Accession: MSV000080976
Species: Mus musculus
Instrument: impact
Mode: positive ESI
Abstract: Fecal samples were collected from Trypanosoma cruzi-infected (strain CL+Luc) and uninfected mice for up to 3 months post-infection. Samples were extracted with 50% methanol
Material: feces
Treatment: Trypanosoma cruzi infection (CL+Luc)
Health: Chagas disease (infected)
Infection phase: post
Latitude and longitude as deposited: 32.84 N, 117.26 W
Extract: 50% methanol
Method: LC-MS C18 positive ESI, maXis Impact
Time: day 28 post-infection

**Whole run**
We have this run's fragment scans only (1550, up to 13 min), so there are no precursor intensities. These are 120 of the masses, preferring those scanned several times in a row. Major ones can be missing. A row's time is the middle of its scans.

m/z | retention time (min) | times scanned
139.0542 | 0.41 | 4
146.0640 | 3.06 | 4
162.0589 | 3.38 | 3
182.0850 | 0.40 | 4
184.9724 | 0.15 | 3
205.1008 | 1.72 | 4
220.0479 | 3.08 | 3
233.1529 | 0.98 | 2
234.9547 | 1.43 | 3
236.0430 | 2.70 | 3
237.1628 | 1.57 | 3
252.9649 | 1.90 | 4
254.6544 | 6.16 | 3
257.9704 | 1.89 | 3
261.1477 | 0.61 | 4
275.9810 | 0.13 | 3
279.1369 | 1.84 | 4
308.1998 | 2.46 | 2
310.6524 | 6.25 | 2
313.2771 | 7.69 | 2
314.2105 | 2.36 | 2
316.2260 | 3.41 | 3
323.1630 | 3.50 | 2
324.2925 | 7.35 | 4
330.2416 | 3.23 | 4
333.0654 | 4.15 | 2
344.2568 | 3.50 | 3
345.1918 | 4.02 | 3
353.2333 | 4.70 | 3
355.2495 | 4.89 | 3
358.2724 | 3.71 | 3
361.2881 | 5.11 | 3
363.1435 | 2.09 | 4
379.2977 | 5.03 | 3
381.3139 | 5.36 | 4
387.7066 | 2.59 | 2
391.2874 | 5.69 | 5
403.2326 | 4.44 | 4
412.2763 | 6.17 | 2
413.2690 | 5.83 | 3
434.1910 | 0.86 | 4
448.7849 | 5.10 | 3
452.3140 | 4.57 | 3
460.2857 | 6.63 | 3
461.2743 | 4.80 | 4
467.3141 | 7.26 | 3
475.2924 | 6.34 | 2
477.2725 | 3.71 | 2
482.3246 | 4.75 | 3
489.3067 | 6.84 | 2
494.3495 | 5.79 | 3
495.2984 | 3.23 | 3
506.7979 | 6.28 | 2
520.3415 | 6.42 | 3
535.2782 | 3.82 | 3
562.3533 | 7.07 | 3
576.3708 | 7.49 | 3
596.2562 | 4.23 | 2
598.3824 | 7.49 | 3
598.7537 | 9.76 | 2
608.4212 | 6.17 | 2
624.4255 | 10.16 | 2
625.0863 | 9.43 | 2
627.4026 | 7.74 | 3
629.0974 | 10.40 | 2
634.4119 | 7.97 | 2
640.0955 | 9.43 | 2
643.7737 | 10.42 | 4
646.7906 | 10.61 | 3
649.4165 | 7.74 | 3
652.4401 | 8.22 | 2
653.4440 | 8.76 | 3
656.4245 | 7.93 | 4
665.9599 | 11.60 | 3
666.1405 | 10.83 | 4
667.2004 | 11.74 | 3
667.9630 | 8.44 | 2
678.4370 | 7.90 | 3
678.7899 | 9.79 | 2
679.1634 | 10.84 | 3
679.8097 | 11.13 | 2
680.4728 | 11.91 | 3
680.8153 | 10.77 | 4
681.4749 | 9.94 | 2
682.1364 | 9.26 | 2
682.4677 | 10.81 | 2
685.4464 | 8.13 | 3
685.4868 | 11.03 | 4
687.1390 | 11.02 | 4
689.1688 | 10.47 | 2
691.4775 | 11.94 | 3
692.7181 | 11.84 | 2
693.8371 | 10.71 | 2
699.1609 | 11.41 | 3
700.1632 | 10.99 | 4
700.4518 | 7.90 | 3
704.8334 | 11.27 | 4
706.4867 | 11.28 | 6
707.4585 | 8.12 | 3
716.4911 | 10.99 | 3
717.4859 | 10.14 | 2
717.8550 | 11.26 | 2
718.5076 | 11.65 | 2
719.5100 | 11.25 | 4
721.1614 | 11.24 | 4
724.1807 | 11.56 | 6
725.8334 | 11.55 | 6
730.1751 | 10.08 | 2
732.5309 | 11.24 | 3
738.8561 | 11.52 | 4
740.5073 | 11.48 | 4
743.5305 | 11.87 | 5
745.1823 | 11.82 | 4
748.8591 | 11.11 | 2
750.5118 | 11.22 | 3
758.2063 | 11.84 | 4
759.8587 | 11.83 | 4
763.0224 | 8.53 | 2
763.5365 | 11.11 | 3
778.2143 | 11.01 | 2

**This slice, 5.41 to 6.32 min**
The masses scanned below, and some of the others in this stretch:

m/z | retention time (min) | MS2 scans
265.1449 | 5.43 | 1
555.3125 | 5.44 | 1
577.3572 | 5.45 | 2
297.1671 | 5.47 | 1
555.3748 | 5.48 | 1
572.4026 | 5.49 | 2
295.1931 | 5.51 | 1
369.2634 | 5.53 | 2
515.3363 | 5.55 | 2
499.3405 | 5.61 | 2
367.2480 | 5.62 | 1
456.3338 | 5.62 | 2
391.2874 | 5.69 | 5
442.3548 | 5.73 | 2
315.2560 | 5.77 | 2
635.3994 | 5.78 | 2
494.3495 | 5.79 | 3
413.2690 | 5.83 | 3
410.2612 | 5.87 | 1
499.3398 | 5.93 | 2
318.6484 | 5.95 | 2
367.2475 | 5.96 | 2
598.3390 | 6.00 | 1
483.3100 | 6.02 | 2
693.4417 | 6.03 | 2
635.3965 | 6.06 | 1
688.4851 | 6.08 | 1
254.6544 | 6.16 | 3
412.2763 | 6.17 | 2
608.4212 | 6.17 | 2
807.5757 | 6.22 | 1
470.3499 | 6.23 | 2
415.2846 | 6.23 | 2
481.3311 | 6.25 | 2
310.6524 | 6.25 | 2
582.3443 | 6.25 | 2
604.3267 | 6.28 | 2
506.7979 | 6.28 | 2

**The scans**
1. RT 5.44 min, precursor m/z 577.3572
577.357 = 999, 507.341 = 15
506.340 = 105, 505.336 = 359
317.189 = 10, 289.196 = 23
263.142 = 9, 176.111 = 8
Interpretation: Likely formula C27H54O11 ([M+Na]+, ion C27H54NaO11+). This ion alone may not settle the call. Confidence 0.88.

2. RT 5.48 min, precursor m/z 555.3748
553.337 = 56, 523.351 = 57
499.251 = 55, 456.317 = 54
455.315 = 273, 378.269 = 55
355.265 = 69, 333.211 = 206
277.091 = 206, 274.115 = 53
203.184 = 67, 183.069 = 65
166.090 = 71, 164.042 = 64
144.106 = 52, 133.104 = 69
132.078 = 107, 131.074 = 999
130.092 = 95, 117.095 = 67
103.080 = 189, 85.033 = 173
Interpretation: Comes out with scan 1, and together they fit one molecule, C27H54O11, as [M+Na]+ there and [M+H]+ here. So this ion is probably C27H55O11+.

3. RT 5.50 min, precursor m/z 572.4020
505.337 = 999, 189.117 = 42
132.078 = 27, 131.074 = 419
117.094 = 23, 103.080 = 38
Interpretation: Elutes with scan 1, and the two masses fit one molecule, C27H54O11, as [M+Na]+ there and [M+NH4]+ here. That would make the ion C27H58NO11+.
Assigned peaks:
  505.337 = C26H49O9+

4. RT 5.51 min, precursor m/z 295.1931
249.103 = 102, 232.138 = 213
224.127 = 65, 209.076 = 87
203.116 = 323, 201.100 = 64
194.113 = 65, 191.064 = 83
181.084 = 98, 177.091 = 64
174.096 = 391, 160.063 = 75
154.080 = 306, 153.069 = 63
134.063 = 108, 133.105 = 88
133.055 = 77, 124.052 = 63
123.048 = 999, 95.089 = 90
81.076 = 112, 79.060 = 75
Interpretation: Tentative composition C17H27O4+. The call may need more than this one scan. Much of the strong signal is not assigned to this ion.

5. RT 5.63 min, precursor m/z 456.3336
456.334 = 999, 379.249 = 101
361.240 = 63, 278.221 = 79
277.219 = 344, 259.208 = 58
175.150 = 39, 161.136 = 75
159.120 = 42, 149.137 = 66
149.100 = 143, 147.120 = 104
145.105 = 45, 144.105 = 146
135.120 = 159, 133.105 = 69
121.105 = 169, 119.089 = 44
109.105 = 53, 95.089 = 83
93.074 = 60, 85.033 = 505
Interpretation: Tentative composition C25H46NO6+. A better scan would help confirm this.

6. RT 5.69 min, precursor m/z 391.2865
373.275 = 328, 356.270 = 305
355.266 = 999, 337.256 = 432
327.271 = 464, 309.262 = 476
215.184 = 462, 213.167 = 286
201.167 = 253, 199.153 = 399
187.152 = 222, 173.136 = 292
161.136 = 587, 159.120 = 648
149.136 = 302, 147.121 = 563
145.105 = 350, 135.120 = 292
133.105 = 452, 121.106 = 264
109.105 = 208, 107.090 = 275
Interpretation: Ion formula C24H39O4+; adduct and structure open. A better scan would help confirm this. Much of the strong signal is not assigned to this ion.

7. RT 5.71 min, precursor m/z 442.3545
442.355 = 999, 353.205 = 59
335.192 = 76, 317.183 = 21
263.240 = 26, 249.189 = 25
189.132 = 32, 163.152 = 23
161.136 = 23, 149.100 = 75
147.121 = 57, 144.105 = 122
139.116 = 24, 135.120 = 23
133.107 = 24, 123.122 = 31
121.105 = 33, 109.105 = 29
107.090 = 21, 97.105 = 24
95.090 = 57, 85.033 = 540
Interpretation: Tentative composition C25H48NO5+.

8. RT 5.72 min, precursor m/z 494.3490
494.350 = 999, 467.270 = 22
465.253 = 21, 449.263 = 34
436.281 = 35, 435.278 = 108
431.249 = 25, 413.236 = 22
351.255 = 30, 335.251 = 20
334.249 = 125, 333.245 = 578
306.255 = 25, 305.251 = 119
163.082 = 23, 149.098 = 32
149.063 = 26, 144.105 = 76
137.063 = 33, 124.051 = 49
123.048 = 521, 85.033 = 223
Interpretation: Tentative composition C28H48NO6+. A better scan would help confirm this.

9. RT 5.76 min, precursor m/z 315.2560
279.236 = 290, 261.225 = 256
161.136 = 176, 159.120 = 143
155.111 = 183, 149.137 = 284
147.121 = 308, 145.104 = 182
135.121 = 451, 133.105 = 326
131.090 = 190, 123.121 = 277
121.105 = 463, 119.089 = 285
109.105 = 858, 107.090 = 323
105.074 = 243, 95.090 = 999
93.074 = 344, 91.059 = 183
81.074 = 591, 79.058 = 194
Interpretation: Likely formula C18H34O4 ([M+H]+, ion C18H35O4+). Much of the strong signal is not assigned to this ion.

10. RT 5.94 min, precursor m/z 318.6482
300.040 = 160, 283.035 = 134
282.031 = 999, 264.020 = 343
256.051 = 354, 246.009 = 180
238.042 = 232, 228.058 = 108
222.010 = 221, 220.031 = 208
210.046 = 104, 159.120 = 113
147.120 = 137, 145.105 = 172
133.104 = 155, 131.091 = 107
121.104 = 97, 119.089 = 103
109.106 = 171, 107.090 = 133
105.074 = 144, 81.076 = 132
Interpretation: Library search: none. Formula: undetermined.

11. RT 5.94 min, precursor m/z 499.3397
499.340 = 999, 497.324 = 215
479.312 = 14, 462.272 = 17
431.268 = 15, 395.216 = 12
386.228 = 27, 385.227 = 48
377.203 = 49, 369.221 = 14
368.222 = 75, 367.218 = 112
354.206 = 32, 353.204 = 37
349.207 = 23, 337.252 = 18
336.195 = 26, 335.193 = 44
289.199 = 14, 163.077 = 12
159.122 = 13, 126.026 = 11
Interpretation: Tentative composition C29H48NaO5+. A better scan would help confirm this.

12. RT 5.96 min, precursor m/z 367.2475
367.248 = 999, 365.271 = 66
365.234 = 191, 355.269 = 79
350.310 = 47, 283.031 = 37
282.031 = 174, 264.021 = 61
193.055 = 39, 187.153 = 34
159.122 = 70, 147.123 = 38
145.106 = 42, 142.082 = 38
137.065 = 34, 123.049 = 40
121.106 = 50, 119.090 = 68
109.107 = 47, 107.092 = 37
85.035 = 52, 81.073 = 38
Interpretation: Tentative composition C21H35O5+. A better scan would help confirm this.

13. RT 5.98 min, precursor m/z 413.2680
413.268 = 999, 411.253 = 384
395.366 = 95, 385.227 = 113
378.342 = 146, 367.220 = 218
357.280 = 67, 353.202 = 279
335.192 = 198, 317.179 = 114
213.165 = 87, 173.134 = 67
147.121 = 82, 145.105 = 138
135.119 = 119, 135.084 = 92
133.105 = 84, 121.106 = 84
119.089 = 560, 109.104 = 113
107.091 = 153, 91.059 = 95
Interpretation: Tentative composition C24H38NaO4+. Much of the strong signal is not assigned to this ion.

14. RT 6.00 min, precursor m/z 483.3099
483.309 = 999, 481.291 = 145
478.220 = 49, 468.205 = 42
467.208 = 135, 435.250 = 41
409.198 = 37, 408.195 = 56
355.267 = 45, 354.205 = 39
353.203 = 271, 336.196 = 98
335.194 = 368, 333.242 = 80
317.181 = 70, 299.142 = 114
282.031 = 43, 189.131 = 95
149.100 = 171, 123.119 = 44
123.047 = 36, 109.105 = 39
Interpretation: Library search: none. Formula: undetermined.

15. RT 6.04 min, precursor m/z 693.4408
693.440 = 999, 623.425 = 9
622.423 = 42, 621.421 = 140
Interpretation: Likely formula C33H66O13 ([M+Na]+, ion C33H66NaO13+). This ion alone may not settle the call. Confidence 0.87.

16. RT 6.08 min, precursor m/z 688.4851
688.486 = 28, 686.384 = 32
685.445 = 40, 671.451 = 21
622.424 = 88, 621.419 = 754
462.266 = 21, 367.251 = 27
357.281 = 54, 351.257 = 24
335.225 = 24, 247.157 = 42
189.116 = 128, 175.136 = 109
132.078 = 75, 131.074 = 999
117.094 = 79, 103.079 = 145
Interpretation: Comes out with scan 15, and the two masses fit one molecule, C33H66O13, as [M+Na]+ there and [M+NH4]+ here. That would make the ion C33H70NO13+.
Assigned peaks:
  688.486 = C33H70NO13+ (precursor)
  621.419 = C32H61O11+
  357.281 = C24H37O2+
  247.157 = C12H23O5+

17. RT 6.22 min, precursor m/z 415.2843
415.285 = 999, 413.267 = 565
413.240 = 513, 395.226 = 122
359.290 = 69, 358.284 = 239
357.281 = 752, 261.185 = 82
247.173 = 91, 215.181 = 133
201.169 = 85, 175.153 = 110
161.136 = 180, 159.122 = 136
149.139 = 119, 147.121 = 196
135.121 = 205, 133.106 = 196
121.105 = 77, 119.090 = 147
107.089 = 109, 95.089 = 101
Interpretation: Ion formula C24H40NaO4+; adduct and structure open. A better scan would help confirm this.

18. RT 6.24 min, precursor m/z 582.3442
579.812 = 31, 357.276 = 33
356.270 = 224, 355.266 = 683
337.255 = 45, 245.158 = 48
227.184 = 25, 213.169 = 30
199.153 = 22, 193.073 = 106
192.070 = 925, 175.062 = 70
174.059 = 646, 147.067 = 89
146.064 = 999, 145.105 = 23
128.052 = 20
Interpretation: Ion formula C34H48NO7+; adduct and structure open. A better scan would help confirm this. Much of the strong signal is not assigned to this ion.

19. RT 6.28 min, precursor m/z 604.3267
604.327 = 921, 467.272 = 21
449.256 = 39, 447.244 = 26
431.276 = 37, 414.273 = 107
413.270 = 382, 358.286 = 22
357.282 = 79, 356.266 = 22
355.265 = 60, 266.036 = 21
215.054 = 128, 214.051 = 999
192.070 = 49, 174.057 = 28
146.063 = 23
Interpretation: Tentative composition C34H47NNaO7+. Confidence 0.64.
Possible structures for C34H47NO7 [M+Na]+ (probability):
  CC(CCC(=O)O)C1CCC2C3C(O)CC4CC(OC(=O)CC5C(=O)Nc6ccccc65)CCC4(C)C3CC(O)C12C (in silico): 0.23
  none of these: 0.77
Assigned peaks:
  604.327 = C34H47NNaO7+ (precursor)
  357.282 = C24H37O2+
  214.051 = C12H8NO3+

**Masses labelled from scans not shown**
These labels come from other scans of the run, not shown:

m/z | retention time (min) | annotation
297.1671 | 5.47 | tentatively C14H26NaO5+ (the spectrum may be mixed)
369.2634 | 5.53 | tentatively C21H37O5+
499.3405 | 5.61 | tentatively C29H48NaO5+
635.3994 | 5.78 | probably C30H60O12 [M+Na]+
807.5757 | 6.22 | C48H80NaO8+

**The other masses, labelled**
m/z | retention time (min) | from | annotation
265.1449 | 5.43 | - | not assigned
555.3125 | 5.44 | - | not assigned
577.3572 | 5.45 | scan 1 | probably C27H54O11 [M+Na]+
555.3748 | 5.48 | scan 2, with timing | probably [M+H]+ of the molecule that gives 577.3572 (C27H54O11)
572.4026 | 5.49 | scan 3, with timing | probably [M+NH4]+ of the molecule that gives 577.3572 (C27H54O11)
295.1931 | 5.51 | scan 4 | tentatively C17H27O4+ (the spectrum may be mixed)
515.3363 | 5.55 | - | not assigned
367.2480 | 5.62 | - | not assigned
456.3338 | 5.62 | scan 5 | tentatively C25H46NO6+
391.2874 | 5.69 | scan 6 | probably C24H39O4+ (the spectrum may be mixed)
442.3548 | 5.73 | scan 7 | tentatively C25H48NO5+
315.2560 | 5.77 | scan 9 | probably C18H34O4 [M+H]+ (the spectrum may be mixed)
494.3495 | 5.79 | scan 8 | tentatively C28H48NO6+
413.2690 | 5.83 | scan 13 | tentatively C24H38NaO4+ (the spectrum may be mixed)
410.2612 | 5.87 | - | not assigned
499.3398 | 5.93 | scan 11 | tentatively C29H48NaO5+
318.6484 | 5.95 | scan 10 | not assigned
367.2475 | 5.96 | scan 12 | tentatively C21H35O5+
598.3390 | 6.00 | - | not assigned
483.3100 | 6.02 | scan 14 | not assigned
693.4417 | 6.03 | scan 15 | probably C33H66O13 [M+Na]+
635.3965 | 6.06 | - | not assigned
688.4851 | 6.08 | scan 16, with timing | probably [M+NH4]+ of the molecule that gives 693.4417 (C33H66O13)
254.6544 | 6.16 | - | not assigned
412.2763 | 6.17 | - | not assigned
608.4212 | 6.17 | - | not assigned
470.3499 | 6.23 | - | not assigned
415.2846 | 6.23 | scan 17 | probably C24H40NaO4+
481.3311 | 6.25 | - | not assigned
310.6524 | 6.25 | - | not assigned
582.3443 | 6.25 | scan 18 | probably C34H48NO7+ (the spectrum may be mixed)
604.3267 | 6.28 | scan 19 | tentatively C34H47NNaO7+
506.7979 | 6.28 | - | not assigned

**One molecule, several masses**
- At 5.45 min, 3 masses probably come from one molecule, C27H54O11: 577.3572 [M+Na]+, 555.3748 [M+H]+ and 572.4026 [M+NH4]+.
- At 6.03 min, 2 masses probably come from one molecule, C33H66O13: 693.4417 [M+Na]+ and 688.4851 [M+NH4]+.